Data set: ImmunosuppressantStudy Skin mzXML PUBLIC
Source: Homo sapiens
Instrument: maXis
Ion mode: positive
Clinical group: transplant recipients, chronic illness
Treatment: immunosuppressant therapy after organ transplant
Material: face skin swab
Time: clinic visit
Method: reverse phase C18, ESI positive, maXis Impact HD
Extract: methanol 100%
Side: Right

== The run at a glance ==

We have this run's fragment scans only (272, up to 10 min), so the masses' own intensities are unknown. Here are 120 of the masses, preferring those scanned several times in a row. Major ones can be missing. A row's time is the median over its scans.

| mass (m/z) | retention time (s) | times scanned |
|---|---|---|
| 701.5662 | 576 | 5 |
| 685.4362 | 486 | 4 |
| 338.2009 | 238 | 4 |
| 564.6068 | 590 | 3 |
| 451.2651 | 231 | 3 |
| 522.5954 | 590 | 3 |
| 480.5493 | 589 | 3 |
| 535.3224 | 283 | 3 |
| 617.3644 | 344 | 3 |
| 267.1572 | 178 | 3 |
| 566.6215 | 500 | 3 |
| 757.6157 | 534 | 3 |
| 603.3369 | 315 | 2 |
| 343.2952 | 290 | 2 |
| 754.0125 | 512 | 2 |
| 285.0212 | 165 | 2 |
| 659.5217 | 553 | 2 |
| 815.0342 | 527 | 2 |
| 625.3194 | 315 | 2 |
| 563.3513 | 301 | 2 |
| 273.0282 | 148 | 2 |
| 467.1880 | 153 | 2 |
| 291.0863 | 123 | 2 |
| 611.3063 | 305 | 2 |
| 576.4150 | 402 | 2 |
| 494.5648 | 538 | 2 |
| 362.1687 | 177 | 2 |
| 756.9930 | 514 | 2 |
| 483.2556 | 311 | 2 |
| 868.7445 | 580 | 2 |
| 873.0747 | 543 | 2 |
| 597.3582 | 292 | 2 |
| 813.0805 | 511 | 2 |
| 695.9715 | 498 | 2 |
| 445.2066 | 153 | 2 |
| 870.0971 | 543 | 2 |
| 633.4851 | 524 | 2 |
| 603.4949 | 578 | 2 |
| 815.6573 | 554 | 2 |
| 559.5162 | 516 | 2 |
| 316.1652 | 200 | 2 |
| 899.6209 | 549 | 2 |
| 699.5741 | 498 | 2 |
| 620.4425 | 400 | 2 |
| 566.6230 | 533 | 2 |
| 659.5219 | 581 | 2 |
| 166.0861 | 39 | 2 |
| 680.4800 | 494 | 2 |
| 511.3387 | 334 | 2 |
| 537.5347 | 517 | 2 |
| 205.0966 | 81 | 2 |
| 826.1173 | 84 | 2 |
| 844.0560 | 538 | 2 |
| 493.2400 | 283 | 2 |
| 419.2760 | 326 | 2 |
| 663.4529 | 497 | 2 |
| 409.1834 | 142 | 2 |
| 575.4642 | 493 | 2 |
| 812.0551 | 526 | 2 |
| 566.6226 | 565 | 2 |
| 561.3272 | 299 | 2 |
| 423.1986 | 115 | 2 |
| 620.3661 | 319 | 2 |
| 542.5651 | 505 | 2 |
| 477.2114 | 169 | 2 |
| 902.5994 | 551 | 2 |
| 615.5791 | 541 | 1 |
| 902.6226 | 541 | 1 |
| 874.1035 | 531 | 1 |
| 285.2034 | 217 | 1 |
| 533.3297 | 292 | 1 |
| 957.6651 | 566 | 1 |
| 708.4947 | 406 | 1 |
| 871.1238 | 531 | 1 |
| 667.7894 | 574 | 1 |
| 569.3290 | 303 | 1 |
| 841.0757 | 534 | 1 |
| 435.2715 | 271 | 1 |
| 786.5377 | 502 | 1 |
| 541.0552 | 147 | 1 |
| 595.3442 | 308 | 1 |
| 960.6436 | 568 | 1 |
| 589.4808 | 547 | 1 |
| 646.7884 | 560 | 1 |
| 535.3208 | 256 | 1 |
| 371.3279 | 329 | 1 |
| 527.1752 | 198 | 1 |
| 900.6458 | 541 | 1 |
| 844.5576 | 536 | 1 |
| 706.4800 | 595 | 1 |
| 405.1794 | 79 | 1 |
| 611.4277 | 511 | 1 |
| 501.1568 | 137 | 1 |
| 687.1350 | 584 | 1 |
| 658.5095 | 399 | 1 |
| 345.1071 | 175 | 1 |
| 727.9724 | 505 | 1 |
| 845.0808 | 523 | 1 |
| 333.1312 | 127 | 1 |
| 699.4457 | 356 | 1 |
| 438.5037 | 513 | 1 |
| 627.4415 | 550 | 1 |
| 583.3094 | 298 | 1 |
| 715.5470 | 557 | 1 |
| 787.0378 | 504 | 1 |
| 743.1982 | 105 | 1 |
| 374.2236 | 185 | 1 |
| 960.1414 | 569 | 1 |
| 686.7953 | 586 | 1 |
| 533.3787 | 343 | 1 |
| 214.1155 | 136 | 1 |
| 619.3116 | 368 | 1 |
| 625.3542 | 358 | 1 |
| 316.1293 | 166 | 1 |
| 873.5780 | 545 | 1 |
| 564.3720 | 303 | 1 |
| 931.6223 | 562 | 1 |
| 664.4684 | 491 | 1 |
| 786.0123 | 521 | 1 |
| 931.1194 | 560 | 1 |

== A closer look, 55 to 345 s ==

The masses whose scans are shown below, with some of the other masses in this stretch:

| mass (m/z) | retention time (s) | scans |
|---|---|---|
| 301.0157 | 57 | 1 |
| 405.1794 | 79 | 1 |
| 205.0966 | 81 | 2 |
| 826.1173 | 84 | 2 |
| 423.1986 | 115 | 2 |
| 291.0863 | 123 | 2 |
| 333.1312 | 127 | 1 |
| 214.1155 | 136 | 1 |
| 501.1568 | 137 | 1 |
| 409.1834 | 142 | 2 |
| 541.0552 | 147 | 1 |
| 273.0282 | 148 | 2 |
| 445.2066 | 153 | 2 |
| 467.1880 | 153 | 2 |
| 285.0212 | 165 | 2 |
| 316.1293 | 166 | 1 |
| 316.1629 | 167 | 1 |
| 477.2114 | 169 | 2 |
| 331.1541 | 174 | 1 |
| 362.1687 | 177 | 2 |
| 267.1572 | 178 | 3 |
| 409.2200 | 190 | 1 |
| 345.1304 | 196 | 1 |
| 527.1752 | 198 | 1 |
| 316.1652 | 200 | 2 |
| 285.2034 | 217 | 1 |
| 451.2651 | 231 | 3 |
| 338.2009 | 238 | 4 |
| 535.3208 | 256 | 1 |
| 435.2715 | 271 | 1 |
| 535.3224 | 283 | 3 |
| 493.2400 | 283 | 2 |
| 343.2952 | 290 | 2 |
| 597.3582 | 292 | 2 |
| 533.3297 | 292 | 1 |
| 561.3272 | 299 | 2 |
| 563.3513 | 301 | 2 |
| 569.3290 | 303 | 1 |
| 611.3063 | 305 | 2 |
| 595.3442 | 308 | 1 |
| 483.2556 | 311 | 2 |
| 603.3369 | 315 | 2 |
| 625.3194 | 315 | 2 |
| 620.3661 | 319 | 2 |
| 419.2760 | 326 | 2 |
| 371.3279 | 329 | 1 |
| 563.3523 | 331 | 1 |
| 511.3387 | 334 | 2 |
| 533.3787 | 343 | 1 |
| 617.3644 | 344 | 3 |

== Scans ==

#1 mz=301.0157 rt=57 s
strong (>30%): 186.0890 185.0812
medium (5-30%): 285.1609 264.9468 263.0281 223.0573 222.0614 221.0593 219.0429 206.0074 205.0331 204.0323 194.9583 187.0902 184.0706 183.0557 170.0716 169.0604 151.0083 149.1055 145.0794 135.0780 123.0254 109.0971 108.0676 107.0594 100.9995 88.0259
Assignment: Neutral losses: SO3 to 221.0593. Ranked ion formulas (unconfirmed): C10H10ClN4O3S+, score 0.16. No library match.

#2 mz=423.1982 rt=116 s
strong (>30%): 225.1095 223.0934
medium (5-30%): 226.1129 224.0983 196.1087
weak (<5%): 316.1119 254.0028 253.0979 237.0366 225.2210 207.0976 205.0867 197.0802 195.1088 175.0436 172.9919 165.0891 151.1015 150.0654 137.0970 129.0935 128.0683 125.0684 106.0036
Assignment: Ion formula probably C20H32NaO8+. This scan alone may not settle the call. (p = 0.84).
Assigned peaks: 223.0934 C10H16NaO4+; 225.1095 C10H18NaO4+

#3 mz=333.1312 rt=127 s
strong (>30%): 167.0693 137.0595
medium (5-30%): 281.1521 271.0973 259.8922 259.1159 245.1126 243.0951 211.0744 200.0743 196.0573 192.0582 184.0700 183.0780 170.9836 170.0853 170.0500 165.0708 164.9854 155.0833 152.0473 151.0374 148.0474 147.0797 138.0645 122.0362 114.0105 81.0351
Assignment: Ion formula probably C18H21O6+. This scan alone may not settle the call. (p = 0.87).
Assigned peaks: 122.0362 C7H6O2+•; 137.0595 C8H9O2+; 147.0797 C10H11O+; 165.0708 C13H9+; 167.0693 C9H11O3+; 211.0744 C14H11O2+; 271.0973 C16H15O4+

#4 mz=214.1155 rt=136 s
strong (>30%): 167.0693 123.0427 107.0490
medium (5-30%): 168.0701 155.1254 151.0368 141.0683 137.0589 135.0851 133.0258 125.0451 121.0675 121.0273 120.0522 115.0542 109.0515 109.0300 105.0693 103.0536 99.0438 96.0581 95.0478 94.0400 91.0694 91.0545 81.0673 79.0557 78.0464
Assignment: No formula scored well. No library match.

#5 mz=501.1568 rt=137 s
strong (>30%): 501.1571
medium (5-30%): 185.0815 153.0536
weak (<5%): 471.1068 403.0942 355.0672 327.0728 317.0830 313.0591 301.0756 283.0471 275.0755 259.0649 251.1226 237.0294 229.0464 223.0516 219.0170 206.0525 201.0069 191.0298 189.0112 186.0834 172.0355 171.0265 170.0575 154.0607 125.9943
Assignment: Likely formula C20H30O13 ([M+Na]+, ion C20H30NaO13+). This scan alone may not settle the call. (p = 0.72).
Assigned peaks: 170.0575 C8H10O4+•; 171.0265 C5H8NaO5+; 185.0815 C9H13O4+; 229.0464 C11H10NaO4+; 259.0649 C7H15O10+; 301.0756 C9H17O11+; 317.0830 C11H18NaO9+; 327.0728 C14H15O9+; 501.1571 C20H30NaO13+ precursor

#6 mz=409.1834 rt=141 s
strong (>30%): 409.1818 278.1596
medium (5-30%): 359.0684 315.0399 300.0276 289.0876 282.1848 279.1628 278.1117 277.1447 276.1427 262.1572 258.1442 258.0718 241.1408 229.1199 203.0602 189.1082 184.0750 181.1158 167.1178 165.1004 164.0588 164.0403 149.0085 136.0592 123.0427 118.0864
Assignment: Neutral losses: C6H12O6 to 229.1199. By mass alone: 118.0864 C5H12NO2+. No formula scored well. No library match.

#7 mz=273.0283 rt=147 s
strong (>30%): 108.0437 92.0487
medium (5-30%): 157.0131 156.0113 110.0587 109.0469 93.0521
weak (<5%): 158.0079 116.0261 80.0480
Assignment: Ranked ion formulas (unconfirmed): C8H9N4O5S+, score 0.49. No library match.

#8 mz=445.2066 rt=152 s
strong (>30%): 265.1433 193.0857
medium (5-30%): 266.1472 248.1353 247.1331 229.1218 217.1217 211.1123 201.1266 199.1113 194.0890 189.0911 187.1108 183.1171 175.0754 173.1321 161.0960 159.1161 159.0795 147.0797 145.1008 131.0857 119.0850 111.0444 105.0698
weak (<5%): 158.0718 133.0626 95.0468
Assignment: [M+H]+ of C21H32O10; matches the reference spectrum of OC1C(CO)OC(OC2CC3(C)COC(C)(C2)C3(O)C=CC(C)=CC(=O)O)C(O)C1O. Isomers are not excluded. Class: Prenol lipids.
Assigned peaks: 105.0698 C8H9+; 111.0444 C6H7O2+; 119.0850 C9H11+; 131.0857 C10H11+; 145.1008 C11H13+; 147.0797 C10H11O+; 159.0795 C11H11O+; 159.1161 C12H15+; 161.0960 C11H13O+; 173.1321 C13H17+; 175.0754 C11H11O2+; 183.1171 C14H15+; 187.1108 C13H15O+; 189.0911 C12H13O2+; 193.0857 C11H13O3+; 199.1113 C14H15O+; 201.1266 C14H17O+; 211.1123 C15H15O+; 217.1217 C14H17O2+; 229.1218 C15H17O2+; 247.1331 C15H19O3+; 265.1433 C15H21O4+

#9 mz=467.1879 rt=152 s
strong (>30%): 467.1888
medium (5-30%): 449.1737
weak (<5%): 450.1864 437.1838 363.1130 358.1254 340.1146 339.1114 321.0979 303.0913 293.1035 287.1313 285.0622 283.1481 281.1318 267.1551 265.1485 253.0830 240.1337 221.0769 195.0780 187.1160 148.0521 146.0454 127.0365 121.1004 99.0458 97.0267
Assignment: Elutes with scan 8, and the two masses fit one molecule, C21H32O10, as [M+H]+ there and [M+Na]+ here. So this ion is probably C21H32NaO10+.

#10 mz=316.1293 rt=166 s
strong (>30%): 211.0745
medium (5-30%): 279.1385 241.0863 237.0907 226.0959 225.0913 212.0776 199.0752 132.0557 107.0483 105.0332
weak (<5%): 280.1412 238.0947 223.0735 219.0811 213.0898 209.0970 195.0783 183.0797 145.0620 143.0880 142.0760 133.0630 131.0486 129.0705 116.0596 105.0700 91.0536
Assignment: Likely formula C16H17N3O4 ([M+H]+, ion C16H18N3O4+). (p = 0.79).
Assigned peaks: 91.0536 C7H7+; 105.0332 C7H5O+; 107.0483 C7H7O+; 132.0557 C7H6N3+; 183.0797 C13H11O+; 199.0752 C13H11O2+; 211.0745 C14H11O2+; 225.0913 C15H13O2+; 241.0863 C15H13O3+

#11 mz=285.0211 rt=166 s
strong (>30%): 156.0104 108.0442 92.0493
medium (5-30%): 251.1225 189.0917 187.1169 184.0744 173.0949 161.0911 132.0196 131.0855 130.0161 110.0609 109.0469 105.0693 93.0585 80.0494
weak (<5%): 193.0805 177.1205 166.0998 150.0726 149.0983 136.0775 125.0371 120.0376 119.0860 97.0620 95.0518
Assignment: Likely Sulfachloropyridazine, Nc1ccc(S(=O)(=O)Nc2ccc(Cl)nn2)cc1 or a close isomer (C10H9ClN4O2S, [M+H]+). (p = 0.77). Class: Benzene and substituted derivatives.
Assigned peaks: 80.0494 C5H6N+; 92.0493 C6H6N+; 105.0693 C8H9+; 108.0442 C6H6NO+; 110.0609 C6H8NO+; 130.0161 C4H5ClN3+
Possible structures for C10H9ClN4O2S [M+H]+ (probability): Sulfachloropyridazine, Nc1ccc(S(=O)(=O)Nc2ccc(Cl)nn2)cc1 38%; Sulfaclozine, Nc1ccc(S(=O)(=O)Nc2cncc(Cl)n2)cc1 15%; none of these 47%

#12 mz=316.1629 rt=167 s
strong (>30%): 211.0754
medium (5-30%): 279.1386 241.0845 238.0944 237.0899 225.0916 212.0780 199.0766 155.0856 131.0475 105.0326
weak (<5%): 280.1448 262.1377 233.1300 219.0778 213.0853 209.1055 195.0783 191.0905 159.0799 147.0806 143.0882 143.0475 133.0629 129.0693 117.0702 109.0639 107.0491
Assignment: Reads as metal adduct ion. (p = 0.58)

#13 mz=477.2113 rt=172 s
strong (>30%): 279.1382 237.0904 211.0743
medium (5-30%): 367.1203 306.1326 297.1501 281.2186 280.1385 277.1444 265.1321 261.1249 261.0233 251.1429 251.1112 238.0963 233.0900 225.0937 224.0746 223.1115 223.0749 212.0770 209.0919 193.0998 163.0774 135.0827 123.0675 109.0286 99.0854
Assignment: Ion formula probably C25H33O9+. (p = 0.81).
Assigned peaks: 109.0286 C6H5O2+; 211.0743 C14H11O2+; 223.0749 C15H11O2+; 223.1115 C16H15O+; 237.0904 C16H13O2+; 251.1112 C10H19O7+; 251.1429 C18H19O+; 261.0233 C9H9O9+; 277.1444 C16H21O4+; 279.1382 C19H19O2+; 297.1501 C19H21O3+
Possible structures for C25H32O9 [M+H]+ (probability): OCC1OC(OC2CCc3ccc(O)c(c3)-c3cc(ccc3O)CCC(O)C2)C(O)C(O)C1O 12%; none of these 88%

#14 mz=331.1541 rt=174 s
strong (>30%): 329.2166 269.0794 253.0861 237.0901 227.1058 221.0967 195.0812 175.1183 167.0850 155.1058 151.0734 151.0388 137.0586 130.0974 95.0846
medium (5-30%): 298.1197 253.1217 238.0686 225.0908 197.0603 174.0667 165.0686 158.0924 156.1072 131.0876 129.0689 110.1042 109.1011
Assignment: Likely formula C19H22O5 ([M+H]+, ion C19H23O5+). (p = 0.85).
Assigned peaks: 95.0846 C7H11+; 109.1011 C8H13+; 151.0388 C8H7O3+; 155.1058 C9H15O2+; 167.0850 C13H11+; 174.0667 C11H10O2+•; 195.0812 C14H11O+; 197.0603 C13H9O2+; 221.0967 C16H13O+; 225.0908 C15H13O2+; 227.1058 C15H15O2+; 237.0901 C16H13O2+; 253.0861 C16H13O3+; 253.1217 C17H17O2+; 269.0794 C16H13O4+; 298.1197 C18H18O4+•

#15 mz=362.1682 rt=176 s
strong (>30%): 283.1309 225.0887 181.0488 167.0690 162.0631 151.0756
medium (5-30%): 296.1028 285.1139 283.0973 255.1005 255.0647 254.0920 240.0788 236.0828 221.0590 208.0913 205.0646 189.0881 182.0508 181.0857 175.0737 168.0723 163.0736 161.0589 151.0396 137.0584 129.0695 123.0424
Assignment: By mass alone: 129.0695 C10H9+. No formula scored well. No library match.

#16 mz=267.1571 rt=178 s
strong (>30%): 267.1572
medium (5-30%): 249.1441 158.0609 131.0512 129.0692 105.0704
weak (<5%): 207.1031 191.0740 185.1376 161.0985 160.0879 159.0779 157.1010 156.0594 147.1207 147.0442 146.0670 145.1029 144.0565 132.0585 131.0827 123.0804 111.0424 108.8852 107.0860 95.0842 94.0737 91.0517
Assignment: No formula scored well. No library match.

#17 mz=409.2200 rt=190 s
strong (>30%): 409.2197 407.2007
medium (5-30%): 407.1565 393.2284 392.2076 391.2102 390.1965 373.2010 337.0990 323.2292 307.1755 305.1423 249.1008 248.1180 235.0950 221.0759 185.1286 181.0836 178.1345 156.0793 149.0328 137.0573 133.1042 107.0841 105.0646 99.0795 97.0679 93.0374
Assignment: Neutral losses: H2O to 391.2102, 2 H2O to 373.2010. No formula scored well. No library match.

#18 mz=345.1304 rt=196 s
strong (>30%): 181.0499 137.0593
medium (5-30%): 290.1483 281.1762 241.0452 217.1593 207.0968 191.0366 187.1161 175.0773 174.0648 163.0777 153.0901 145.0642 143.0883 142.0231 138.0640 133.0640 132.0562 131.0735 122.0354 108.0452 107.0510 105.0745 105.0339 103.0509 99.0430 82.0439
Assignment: Ion formula probably C17H22NaO6+. (p = 0.63).
Assigned peaks: 105.0339 C7H5O+; 133.0640 C9H9O+; 137.0593 C8H9O2+; 145.0642 C10H9O+; 153.0901 C9H13O2+; 181.0499 C9H9O4+; 217.1593 C15H21O+

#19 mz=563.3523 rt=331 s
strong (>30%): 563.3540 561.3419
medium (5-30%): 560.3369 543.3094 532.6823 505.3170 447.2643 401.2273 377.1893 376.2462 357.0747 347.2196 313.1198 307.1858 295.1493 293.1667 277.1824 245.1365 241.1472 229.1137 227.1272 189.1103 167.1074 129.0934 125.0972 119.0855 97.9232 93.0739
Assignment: By mass alone: 119.0855 C9H11+. No formula scored well. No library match.

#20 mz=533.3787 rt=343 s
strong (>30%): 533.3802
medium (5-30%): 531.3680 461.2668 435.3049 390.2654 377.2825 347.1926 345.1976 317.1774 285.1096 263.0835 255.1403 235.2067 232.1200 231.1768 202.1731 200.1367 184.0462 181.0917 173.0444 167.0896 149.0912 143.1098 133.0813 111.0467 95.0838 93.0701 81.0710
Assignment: By mass alone: 149.0912 C5H13N2O3+, 93.0701 C7H9+, 81.0710 C6H9+. No formula scored well. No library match.

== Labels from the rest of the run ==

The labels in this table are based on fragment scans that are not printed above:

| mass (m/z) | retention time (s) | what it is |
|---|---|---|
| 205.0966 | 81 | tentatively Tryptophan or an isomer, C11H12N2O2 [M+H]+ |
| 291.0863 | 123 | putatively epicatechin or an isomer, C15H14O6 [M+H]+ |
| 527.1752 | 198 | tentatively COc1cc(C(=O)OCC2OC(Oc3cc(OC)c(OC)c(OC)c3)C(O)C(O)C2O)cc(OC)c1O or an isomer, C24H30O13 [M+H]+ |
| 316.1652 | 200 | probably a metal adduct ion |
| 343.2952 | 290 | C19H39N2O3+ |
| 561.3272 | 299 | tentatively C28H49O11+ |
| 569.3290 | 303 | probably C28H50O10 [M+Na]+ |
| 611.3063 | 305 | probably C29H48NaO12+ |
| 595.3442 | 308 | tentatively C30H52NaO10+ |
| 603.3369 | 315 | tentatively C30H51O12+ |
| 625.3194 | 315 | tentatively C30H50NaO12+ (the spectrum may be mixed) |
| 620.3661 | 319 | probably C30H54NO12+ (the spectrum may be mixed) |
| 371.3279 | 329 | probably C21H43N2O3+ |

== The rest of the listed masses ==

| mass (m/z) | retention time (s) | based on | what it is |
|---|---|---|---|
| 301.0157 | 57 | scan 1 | not assigned |
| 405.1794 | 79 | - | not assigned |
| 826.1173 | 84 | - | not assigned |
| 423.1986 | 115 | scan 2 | tentatively C20H32NaO8+ |
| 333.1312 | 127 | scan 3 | tentatively C18H21O6+ |
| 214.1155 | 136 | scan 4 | not assigned |
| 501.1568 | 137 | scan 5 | probably C20H30O13 [M+Na]+ |
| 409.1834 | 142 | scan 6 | not assigned |
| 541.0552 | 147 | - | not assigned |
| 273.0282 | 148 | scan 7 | not assigned |
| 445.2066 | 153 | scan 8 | putatively CC(C=CC1(O)C2(C)COC1(C)CC(OC1OC(CO)C(O)C(O)C1O)C2)=CC(=O)O or an isomer, C21H32O10 [M+H]+ |
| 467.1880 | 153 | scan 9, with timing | probably [M+Na]+ of the molecule that gives 445.2066 (C21H32O10) |
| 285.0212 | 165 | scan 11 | likely Sulfachloropyridazine or an isomer, C10H9ClN4O2S [M+H]+, often an added standard |
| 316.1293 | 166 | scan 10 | probably C16H17N3O4 [M+H]+ |
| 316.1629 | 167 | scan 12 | probably a metal adduct ion |
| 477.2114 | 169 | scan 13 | tentatively C25H33O9+ |
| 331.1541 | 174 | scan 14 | probably C19H22O5 [M+H]+ |
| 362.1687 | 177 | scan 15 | not assigned |
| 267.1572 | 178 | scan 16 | not assigned |
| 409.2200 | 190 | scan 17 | not assigned |
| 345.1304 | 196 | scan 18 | tentatively C17H22NaO6+ |
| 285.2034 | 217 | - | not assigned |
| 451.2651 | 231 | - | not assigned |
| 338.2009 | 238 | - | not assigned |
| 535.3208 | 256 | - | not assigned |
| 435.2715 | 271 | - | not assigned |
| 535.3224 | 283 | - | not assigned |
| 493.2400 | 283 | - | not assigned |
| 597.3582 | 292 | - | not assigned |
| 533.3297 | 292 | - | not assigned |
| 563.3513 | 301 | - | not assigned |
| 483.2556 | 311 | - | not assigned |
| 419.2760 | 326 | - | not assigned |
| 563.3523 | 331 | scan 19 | not assigned |
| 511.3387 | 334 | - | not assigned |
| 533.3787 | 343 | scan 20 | not assigned |
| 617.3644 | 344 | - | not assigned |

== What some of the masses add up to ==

- At 153 s, 2 masses probably come from one molecule, putatively CC(C=CC1(O)C2(C)COC1(C)CC(OC1OC(CO)C(O)C(O)C1O)C2)=CC(=O)O or an isomer (C21H32O10): 445.2066 [M+H]+ and 467.1880 [M+Na]+.